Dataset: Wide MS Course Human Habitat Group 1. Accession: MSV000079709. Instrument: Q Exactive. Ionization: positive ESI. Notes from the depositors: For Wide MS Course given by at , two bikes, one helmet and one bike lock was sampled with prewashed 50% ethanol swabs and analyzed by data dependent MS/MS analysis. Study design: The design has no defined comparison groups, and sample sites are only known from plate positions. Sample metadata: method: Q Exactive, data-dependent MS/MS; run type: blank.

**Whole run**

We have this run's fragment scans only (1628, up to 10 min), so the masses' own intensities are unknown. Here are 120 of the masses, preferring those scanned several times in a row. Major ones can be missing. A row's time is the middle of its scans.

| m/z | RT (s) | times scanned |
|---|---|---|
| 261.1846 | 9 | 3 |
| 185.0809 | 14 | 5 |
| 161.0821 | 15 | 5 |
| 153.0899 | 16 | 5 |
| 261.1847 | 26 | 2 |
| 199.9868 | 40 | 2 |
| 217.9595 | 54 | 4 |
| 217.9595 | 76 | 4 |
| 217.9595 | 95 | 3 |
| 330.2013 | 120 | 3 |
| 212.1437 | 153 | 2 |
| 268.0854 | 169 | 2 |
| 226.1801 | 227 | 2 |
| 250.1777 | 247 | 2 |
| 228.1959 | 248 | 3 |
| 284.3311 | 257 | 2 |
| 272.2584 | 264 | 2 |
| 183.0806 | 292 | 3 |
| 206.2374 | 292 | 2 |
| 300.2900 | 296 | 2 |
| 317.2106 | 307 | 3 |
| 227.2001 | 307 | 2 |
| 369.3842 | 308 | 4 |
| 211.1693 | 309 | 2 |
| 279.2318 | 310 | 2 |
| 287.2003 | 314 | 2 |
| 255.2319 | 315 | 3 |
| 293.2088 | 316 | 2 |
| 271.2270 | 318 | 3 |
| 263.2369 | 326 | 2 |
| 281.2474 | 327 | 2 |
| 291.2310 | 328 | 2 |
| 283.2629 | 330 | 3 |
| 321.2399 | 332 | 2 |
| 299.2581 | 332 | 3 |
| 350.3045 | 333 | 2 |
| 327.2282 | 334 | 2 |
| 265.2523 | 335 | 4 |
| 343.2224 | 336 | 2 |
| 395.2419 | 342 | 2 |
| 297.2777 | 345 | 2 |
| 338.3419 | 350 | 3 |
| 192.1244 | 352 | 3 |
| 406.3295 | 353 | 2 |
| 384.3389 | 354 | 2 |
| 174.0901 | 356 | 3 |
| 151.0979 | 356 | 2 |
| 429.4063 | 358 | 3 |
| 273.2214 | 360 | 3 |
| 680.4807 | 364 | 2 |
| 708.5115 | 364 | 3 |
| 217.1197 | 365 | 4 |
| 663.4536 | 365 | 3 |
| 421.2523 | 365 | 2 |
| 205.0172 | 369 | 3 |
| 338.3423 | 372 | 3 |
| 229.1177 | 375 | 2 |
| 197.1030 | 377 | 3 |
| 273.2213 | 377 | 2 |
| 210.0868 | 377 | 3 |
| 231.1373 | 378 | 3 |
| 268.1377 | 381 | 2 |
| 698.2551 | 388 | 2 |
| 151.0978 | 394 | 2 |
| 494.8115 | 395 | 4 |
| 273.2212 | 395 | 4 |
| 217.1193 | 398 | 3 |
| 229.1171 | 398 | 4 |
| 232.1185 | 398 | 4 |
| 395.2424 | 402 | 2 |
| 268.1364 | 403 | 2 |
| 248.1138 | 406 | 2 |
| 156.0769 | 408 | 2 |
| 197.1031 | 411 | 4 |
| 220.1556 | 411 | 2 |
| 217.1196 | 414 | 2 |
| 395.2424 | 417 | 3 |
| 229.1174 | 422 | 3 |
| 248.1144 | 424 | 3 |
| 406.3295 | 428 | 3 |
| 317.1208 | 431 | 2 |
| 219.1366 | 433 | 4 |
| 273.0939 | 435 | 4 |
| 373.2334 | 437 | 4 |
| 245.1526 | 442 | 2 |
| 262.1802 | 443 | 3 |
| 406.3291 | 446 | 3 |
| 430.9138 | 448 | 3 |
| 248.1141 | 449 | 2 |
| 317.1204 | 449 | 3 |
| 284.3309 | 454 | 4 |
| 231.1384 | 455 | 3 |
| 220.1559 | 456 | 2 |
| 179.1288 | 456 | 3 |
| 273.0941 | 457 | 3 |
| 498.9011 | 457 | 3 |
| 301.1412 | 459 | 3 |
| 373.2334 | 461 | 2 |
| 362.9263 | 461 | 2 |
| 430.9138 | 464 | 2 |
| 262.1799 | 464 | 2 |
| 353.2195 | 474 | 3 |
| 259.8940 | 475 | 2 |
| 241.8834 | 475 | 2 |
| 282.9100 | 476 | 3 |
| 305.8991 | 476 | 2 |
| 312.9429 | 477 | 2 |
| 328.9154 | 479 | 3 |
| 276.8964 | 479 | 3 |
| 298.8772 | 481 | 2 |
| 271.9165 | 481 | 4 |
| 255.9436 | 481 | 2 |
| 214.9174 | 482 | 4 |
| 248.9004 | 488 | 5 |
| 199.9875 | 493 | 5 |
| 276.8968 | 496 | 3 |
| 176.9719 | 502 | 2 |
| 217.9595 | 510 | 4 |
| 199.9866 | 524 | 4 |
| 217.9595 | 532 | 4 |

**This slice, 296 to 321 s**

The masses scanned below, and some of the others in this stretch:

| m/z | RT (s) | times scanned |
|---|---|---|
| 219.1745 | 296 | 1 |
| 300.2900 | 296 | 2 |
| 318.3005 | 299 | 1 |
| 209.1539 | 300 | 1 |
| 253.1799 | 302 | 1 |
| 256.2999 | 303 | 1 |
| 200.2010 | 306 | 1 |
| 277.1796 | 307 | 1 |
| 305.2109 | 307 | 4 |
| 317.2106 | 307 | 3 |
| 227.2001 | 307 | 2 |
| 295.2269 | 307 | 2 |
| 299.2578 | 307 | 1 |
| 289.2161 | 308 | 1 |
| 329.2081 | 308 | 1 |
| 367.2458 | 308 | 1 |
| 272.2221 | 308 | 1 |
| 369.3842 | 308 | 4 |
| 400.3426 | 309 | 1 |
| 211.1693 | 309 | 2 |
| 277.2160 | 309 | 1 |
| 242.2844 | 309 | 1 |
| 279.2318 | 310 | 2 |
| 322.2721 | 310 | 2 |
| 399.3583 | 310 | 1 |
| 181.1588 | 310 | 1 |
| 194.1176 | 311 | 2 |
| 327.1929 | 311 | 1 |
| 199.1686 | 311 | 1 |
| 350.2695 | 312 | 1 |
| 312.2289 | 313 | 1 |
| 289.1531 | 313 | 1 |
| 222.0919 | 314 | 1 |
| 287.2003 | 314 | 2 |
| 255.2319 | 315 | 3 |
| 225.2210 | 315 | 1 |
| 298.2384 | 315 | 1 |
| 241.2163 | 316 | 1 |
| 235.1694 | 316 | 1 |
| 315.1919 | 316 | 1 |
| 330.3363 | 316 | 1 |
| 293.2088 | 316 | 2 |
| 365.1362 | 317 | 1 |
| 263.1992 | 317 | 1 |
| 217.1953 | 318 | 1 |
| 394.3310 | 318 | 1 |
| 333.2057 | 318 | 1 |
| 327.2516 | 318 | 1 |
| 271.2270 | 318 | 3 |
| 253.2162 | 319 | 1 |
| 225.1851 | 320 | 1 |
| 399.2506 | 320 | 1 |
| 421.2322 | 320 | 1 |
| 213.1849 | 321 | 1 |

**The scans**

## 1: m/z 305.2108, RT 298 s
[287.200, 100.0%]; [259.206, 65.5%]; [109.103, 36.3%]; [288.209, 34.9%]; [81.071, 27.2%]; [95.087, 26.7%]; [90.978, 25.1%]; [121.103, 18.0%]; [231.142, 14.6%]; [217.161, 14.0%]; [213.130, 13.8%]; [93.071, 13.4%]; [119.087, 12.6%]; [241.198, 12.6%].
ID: Mass differences fit CH2O2 to 259.206. By mass alone: 95.087 C7H11+, 93.071 C7H9+. No confident formula. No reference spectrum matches.

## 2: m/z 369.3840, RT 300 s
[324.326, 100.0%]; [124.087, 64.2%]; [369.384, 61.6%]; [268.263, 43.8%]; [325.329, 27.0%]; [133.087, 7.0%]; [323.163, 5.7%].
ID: By mass alone: 133.087 C6H13O3+, 124.087 C6H10N3+. No confident formula. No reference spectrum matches.

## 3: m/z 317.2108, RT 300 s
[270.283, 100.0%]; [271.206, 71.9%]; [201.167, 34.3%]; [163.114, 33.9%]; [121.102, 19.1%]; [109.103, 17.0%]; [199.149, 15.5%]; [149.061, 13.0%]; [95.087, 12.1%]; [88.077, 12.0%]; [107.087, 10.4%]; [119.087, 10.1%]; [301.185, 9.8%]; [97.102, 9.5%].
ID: Mass differences fit CH2O2 to 271.206. By mass alone: 121.102 C9H13+, 119.087 C9H11+, 97.102 C7H13+, 95.087 C7H11+. No confident formula. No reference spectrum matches.

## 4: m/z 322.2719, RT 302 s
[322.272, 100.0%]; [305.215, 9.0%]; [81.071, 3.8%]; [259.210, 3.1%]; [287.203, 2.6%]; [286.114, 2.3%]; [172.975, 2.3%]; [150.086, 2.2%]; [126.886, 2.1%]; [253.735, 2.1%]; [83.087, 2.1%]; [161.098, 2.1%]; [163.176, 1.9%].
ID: Composition C18H37NNaO2+; not identified further. This ion alone may not settle the call.

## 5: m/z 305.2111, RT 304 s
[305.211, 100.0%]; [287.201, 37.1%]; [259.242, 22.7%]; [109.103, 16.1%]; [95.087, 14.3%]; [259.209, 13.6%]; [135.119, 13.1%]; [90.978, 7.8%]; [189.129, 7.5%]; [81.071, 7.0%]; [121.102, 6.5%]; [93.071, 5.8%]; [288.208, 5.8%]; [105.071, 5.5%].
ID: C19H29O3+; most likely C19H28O3 as [M+H]+. No structure assigned. Estimated probability 0.78.
Peak assignments:
  305.211: C19H29O3+ (precursor)
  288.208: C19H28O2+•
  287.201: C19H27O2+ (loss of H2O)
  121.102: C9H13+ (loss of C10H16O3)
  105.071: C8H9+
  95.087: C7H11+
  93.071: C7H9+
  81.071: C6H9+

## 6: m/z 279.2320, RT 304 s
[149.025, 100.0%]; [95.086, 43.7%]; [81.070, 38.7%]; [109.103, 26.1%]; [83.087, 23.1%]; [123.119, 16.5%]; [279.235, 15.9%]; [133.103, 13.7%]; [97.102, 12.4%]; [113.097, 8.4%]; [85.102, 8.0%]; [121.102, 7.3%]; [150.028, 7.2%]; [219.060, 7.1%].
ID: Composition C18H31O2+; not identified further. This scan alone may not settle the call.

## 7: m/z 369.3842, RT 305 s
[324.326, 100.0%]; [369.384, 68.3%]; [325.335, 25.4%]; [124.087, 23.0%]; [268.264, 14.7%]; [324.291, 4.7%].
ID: Best ion formula, uncertain: C23H49N2O+. The call may need more than this one scan.

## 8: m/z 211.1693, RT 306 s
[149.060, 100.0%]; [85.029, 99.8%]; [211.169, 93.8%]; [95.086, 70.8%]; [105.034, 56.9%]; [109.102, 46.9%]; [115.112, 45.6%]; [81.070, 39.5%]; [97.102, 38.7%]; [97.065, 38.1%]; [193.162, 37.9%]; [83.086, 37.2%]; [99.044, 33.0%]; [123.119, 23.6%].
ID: C13H23O2+; most likely C13H22O2 as [M+H]+. No structure assigned. Estimated probability 0.82.
Peak assignments:
  211.169: C13H23O2+ (precursor)
  115.112: C7H15O+ (loss of C6H8O)
  109.102: C8H13+ (loss of C5H10O2)
  99.044: C5H7O2+ (loss of C8H16)
  97.102: C7H13+ (loss of C6H10O2)
  97.065: C6H9O+ (loss of C7H14O)
  95.086: C7H11+ (loss of C6H12O2)
  85.029: C4H5O2+ (loss of C9H18)
  83.086: C6H11+ (loss of C7H12O2)
  81.070: C6H9+ (loss of C7H14O2)

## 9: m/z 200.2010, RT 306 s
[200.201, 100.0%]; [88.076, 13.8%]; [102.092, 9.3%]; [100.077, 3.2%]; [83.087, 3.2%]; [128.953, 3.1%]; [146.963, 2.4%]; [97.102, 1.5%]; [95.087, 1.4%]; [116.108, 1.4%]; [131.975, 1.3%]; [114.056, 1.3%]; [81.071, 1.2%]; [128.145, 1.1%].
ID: C12H26NO+; most likely C12H25NO as [M+H]+. No structure assigned. Estimated probability 0.98.
Peak assignments:
  200.201: C12H26NO+ (precursor)
  128.145: C8H18N+ (loss of C4H8O)
  116.108: C6H14NO+ (loss of C6H12)
  102.092: C5H12NO+ (loss of C7H14)
  100.077: C5H10NO+ (loss of C7H16)
  97.102: C7H13+ (loss of C5H13NO)
  95.087: C7H11+
  88.076: C4H10NO+ (loss of C8H16)
  81.071: C6H9+

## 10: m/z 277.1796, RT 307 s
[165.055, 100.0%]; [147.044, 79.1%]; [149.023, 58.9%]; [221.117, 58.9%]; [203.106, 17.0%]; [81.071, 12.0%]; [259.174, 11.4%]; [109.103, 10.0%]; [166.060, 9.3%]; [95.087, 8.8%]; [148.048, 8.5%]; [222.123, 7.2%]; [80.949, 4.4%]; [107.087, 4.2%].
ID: Best ion formula, uncertain: C17H25O3+. Possibly formed in the source. Estimated probability 0.52.
Peak assignments:
  165.055: C9H9O3+ (loss of C8H16)
  149.023: C8H5O3+ (loss of C9H20)
  147.044: C9H7O2+ (loss of C8H18O)
  107.087: C8H11+ (loss of C9H14O3)
  81.071: C6H9+ (loss of C11H16O3)

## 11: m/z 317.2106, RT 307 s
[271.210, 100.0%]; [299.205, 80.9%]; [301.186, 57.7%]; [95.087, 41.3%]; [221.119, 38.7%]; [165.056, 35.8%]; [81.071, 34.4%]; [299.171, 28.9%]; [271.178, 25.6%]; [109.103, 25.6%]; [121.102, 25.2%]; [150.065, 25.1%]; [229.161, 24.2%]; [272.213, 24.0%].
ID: By mass alone: 121.102 C9H13+. No confident formula. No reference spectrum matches.

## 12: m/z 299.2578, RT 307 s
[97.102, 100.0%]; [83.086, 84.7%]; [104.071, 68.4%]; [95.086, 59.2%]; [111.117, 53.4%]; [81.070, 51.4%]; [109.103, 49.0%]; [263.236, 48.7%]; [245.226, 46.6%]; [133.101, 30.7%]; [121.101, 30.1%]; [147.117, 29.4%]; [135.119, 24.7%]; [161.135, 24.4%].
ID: C18H35O3+; most likely C18H34O3 as [M+H]+. No structure assigned. Estimated probability 0.79.
Possible structures for C18H34O3 [M+H]+ (probability):
  FA 18:1+1O, CCCCCCCCC1OC1CCCCCCCC(=O)O, p=0.30
  10-Oxooctadecanoic acid, CCCCCCCCC(=O)CCCCCCCCC(=O)O, p=0.05
  12-Oxooctadecanoic acid, CCCCCCC(=O)CCCCCCCCCCC(=O)O, p=0.04
  something else, p=0.61
Peak assignments:
  147.117: C11H15+
  133.101: C10H13+
  121.101: C9H13+
  111.117: C8H15+ (loss of C10H20O3)
  97.102: C7H13+
  95.086: C7H11+
  83.086: C6H11+
  81.070: C6H9+

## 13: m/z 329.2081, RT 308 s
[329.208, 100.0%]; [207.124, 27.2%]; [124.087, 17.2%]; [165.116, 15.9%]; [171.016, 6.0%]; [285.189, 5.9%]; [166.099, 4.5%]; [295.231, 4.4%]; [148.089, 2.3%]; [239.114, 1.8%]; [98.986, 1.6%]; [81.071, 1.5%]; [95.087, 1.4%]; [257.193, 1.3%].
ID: By mass alone: 124.087 C6H10N3+, 81.071 C6H9+. No confident formula. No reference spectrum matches.

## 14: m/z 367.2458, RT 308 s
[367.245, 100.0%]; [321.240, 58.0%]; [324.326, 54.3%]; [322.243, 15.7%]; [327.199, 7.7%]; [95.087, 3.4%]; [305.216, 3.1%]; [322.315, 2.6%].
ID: Best ion formula, uncertain: C19H36NaO5+. This ion alone may not settle the call.

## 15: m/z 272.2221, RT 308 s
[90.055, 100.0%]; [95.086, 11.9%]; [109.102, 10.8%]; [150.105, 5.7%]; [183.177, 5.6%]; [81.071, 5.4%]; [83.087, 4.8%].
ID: [M+H]+ of C15H29NO3; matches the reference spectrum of CCCCCCCCCCCC(=O)NC(C)C(=O)O. Could also be N-Dodecanoyl-N-methylglycine.
Peak assignments:
  109.102: C8H13+ (loss of C7H17NO3)
  95.086: C7H11+ (loss of C8H19NO3)
  90.055: C3H8NO2+ (loss of C12H22O)
  83.087: C6H11+ (loss of C9H19NO3)
  81.071: C6H9+ (loss of C9H21NO3)

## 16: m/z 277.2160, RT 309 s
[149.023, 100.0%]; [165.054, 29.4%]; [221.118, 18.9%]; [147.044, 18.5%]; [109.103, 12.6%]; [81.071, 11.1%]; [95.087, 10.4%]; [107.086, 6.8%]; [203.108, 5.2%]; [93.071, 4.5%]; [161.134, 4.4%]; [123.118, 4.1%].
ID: Composition C18H29O2+; not identified further. This ion alone may not settle the call. Much of the strong signal is not assigned to this ion.

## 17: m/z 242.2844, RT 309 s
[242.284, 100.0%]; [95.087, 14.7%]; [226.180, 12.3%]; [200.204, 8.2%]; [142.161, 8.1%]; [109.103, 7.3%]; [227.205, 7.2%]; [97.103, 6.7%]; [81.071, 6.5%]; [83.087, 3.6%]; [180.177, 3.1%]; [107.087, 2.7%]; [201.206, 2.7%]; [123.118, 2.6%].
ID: Best ion formula, uncertain: C16H36N+. This scan alone may not settle the call.

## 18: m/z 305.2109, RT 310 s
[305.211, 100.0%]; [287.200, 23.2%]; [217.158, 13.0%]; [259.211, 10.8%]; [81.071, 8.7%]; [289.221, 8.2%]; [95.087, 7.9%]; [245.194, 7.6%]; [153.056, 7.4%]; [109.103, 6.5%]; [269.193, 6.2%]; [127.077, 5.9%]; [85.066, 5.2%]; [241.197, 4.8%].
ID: Composition C19H29O3+; not identified further.

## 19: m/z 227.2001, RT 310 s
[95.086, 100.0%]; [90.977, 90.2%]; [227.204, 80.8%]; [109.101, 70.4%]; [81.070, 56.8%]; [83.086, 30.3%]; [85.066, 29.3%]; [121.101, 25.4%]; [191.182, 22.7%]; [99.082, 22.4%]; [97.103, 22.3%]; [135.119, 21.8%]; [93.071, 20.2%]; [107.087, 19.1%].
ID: By mass alone: 109.101 C8H13+, 95.086 C7H11+, 83.086 C6H11+, 81.070 C6H9+. No confident formula. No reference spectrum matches.

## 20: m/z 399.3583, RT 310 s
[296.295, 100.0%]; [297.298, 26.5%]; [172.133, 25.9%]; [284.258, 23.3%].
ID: Composition C23H47N2O3+; not identified further. This scan alone may not settle the call.

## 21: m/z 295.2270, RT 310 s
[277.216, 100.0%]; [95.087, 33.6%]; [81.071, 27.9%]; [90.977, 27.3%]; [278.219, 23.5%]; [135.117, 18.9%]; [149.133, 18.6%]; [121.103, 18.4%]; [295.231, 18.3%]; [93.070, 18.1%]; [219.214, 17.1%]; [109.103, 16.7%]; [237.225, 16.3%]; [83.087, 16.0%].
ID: Composition C18H31O3+; not identified further. This scan alone may not settle the call.

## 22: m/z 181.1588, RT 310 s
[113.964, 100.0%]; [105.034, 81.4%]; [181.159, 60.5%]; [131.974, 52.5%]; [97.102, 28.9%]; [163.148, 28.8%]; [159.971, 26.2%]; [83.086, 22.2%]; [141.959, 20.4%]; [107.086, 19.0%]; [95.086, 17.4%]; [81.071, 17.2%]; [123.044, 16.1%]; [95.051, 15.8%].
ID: Composition C12H21O+; not identified further. Much of the strong signal is not assigned to this ion.

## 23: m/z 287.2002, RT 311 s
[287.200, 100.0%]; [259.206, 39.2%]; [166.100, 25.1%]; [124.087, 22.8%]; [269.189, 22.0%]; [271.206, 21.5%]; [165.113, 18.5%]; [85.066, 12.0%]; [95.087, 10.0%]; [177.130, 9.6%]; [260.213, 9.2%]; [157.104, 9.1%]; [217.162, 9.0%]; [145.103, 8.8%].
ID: Mass differences fit CO to 259.206. By mass alone: 124.087 C6H10N3+. No confident formula. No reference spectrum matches.

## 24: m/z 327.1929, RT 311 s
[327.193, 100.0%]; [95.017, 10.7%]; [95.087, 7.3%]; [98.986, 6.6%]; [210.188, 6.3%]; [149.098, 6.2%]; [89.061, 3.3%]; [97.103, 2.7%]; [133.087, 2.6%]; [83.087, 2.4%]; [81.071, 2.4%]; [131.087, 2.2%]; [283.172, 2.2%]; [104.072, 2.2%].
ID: Comes out with scan 5, and the two masses fit one molecule, C19H28O3, as [M+H]+ there and [M+Na]+ here. The ion is then C19H28NaO3+.

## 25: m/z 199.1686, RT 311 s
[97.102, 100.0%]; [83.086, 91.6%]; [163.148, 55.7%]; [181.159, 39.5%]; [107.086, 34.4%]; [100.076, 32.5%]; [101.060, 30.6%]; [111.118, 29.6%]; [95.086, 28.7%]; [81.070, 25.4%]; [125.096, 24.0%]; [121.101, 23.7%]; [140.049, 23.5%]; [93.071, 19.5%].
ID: C12H23O2+; most likely C12H22O2 as [M+H]+. No structure assigned. Estimated probability 0.81.
Peak assignments:
  181.159: C12H21O+ (loss of H2O)
  163.148: C12H19+ (loss of 2 H2O)
  125.096: C8H13O+ (loss of C4H10O)
  121.101: C9H13+
  107.086: C8H11+
  101.060: C5H9O2+ (loss of C7H14)
  97.102: C7H13+ (loss of C5H10O2)
  95.086: C7H11+ (loss of C5H12O2)
  93.071: C7H9+
  83.086: C6H11+ (loss of C6H12O2)
  81.070: C6H9+ (loss of C6H14O2)

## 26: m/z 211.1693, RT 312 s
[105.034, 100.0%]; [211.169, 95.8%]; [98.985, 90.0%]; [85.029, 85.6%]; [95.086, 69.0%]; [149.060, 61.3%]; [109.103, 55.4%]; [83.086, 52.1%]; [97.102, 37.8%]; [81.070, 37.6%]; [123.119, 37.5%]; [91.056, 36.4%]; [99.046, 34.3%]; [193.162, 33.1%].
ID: Composition C13H23O2+; not identified further. This scan alone may not settle the call.

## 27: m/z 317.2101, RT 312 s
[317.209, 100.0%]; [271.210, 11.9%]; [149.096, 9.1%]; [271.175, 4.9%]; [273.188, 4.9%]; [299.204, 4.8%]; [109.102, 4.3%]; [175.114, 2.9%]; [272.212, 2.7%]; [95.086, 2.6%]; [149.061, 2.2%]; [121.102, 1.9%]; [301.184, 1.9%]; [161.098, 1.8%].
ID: By mass alone: 121.102 C9H13+, 109.102 C8H13+, 95.086 C7H11+. No confident formula. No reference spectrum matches.

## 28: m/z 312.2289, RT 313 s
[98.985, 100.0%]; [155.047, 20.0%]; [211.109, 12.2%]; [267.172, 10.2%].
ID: C14H35NO4P+; most likely C14H31O4P as [M+NH4]+. No structure assigned. Estimated probability 0.72. Class: Organic phosphoric acids and derivatives.
Possible structures for C14H31O4P [M+NH4]+ (probability):
  dibutyl hexyl phosphate, CCCCCCOP(=O)(OCCCC)OCCCC, p=0.11
  butyl ethyl octyl phosphate, CCCCCCCCOP(=O)(OCC)OCCCC, p=0.04
  something else, p=0.85
Peak assignments:
  267.172: C12H28O4P+ (loss of C2H7N)
  155.047: C4H12O4P+ (loss of C10H23N)
  98.985: H4O4P+

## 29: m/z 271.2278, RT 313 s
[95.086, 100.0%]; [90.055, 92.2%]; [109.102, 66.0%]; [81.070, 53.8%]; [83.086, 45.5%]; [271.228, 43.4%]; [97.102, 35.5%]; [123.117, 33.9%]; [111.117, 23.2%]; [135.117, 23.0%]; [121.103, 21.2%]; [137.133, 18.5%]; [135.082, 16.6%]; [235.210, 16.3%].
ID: C16H31O3+; most likely C16H30O3 as [M+H]+. No structure assigned. Estimated probability 0.89.
Peak assignments:
  271.228: C16H31O3+ (precursor)
  137.133: C10H17+ (loss of C6H14O3)
  135.117: C10H15+
  123.117: C9H15+ (loss of C7H16O3)
  111.117: C8H15+ (loss of C8H16O3)
  109.102: C8H13+ (loss of C8H18O3)
  97.102: C7H13+ (loss of C9H18O3)
  95.086: C7H11+ (loss of C9H20O3)
  83.086: C6H11+ (loss of C10H20O3)
  81.070: C6H9+ (loss of C10H22O3)

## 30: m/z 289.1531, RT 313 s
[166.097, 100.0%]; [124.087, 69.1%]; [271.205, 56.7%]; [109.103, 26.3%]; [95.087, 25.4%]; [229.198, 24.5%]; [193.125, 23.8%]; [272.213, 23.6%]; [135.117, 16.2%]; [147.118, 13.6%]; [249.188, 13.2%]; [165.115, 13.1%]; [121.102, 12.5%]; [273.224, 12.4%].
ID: By mass alone: 147.118 C11H15+, 135.117 C10H15+, 124.087 C6H10N3+. No confident formula. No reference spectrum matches.

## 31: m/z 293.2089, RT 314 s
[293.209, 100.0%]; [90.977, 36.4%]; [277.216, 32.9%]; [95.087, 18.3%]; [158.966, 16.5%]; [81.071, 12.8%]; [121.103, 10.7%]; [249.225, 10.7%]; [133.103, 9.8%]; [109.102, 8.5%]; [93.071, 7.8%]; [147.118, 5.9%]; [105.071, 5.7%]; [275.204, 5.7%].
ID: Appears at about the same time as scan 29, and together they fit one molecule, C16H30O3, as [M+H]+ there and [M+Na]+ here. So this ion is probably C16H30NaO3+.

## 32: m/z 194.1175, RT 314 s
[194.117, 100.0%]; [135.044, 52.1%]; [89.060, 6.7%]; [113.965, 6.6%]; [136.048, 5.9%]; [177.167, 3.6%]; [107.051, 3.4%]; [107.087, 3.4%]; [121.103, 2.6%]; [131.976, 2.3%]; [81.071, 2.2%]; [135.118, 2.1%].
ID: Composition C11H16NO2+; not identified further. This scan alone may not settle the call. Estimated probability 0.94.
Peak assignments:
  194.117: C11H16NO2+ (precursor)
  135.118: C10H15+ (loss of CHNO2)
  135.044: C8H7O2+ (loss of C3H9N)

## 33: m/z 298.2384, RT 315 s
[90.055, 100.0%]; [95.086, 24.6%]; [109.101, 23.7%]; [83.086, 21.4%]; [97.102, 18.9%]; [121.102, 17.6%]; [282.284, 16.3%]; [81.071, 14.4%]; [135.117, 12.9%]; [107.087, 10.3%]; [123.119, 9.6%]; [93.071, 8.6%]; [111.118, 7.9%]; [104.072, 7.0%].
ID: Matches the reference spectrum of FA 14:1 amide of alanine: C17H31NO3, ion [M+H]+.
Peak assignments:
  135.117: C10H15+ (loss of C7H17NO3)
  121.102: C9H13+ (loss of C8H19NO3)
  109.101: C8H13+ (loss of C9H19NO3)
  97.102: C7H13+
  95.086: C7H11+
  90.055: C3H8NO2+
  83.086: C6H11+
  81.071: C6H9+

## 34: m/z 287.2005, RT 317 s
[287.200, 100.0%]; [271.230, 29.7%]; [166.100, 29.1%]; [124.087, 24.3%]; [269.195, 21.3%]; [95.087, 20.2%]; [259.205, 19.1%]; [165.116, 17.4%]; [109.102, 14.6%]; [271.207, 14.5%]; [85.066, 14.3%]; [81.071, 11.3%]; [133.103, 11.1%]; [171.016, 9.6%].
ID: By mass alone: 124.087 C6H10N3+, 109.102 C8H13+, 85.066 C5H9O+. No confident formula. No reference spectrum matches.

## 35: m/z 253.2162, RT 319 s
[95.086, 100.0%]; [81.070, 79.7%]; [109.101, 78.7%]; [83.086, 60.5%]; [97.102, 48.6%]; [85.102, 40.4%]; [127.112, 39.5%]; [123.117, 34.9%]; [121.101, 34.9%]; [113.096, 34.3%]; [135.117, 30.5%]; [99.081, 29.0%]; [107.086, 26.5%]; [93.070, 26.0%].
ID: Elutes with scan 29, and together they fit one molecule, C16H30O3, as [M+H]+ there and [M+H-H2O]+ here. The ion is then C16H29O2+.
Peak assignments:
  135.117: C10H15+ (loss of C6H14O2)
  127.112: C8H15O+ (loss of C8H14O)
  123.117: C9H15+ (loss of C7H14O2)
  121.101: C9H13+ (loss of C7H16O2)
  113.096: C7H13O+ (loss of C9H16O)
  109.101: C8H13+ (loss of C8H16O2)
  107.086: C8H11+ (loss of C8H18O2)
  99.081: C6H11O+ (loss of C10H18O)
  97.102: C7H13+ (loss of C9H16O2)
  95.086: C7H11+ (loss of C9H18O2)
  93.070: C7H9+ (loss of C9H20O2)
  85.102: C6H13+ (loss of C10H16O2)
  83.086: C6H11+ (loss of C10H18O2)
  81.070: C6H9+ (loss of C10H20O2)

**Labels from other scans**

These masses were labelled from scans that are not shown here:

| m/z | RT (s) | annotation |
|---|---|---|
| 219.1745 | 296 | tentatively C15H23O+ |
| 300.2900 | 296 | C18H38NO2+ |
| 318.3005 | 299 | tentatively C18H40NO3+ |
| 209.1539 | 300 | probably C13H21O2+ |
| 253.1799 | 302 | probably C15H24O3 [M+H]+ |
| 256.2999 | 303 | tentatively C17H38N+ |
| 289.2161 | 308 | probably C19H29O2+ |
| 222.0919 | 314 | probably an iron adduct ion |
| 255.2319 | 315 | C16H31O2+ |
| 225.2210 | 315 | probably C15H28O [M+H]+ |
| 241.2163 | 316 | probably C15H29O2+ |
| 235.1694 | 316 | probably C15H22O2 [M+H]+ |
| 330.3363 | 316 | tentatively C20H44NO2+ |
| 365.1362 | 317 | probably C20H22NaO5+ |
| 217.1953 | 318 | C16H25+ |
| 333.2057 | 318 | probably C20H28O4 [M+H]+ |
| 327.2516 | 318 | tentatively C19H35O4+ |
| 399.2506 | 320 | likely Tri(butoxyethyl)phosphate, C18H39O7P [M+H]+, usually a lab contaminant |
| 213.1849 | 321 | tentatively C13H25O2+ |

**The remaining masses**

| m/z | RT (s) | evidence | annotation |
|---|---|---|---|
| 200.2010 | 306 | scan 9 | probably C12H25NO [M+H]+ |
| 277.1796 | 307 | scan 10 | tentatively C17H25O3+ |
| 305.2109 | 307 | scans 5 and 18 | probably C19H28O3 [M+H]+ |
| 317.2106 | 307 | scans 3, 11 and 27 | unknown |
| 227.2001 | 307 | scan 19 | unknown |
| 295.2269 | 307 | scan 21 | probably C18H31O3+ |
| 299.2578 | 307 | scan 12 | probably C18H34O3 [M+H]+ |
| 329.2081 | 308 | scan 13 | unknown |
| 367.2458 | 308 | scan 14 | tentatively C19H36NaO5+ |
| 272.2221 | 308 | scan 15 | putatively CCCCCCCCCCCC(=O)NC(C)C(=O)O or an isomer, C15H29NO3 [M+H]+ |
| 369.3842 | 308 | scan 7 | tentatively C23H49N2O+ |
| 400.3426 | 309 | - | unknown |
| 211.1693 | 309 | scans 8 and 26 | probably C13H22O2 [M+H]+ |
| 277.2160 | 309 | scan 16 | probably C18H29O2+ (the spectrum may be mixed) |
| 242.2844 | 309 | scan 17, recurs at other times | tentatively C16H36N+ (perhaps background, or a peak's tail) |
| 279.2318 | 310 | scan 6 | probably C18H31O2+ |
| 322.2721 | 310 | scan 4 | probably C18H37NNaO2+ |
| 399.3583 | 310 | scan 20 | probably C23H47N2O3+ |
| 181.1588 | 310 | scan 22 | probably C12H21O+ (the spectrum may be mixed) |
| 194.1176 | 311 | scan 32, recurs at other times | probably C11H16NO2+ (perhaps background, or a peak's tail) |
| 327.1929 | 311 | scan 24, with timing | probably [M+Na]+ of the molecule that gives 305.2109 (C19H28O3) |
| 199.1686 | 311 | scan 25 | probably C12H22O2 [M+H]+ |
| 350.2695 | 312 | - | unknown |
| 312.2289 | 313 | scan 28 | probably C14H31O4P [M+NH4]+ |
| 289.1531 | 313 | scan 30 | unknown |
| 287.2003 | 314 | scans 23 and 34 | unknown |
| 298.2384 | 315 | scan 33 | putatively FA 14:1 amide of alanine, C17H31NO3 [M+H]+ |
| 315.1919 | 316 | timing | probably [M+2Na-H]+ of the molecule that gives 271.2270 (C16H30O3) |
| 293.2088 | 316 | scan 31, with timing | probably [M+Na]+ of the molecule that gives 271.2270 (C16H30O3) |
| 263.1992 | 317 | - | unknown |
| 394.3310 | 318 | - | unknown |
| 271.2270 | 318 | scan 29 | probably C16H30O3 [M+H]+ |
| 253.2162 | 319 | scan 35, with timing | probably [M+H-H2O]+ of the molecule that gives 271.2270 (C16H30O3) |
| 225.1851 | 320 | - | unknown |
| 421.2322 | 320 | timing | probably [M+Na]+ of the molecule that gives 399.2506 (likely Tri(butoxyethyl)phosphate), usually a lab contaminant |

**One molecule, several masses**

- At 307 s, 2 masses probably come from one molecule, C19H28O3: 305.2109 [M+H]+ and 327.1929 [M+Na]+.
- At 318 s, 4 masses probably come from one molecule, C16H30O3: 271.2270 [M+H]+, 293.2088 [M+Na]+, 253.2162 [M+H-H2O]+ and 315.1919 [M+2Na-H]+.
- At 320 s, 2 masses probably come from one molecule, likely Tri(butoxyethyl)phosphate (C18H39O7P), usually a lab contaminant: 399.2506 [M+H]+ and 421.2322 [M+Na]+.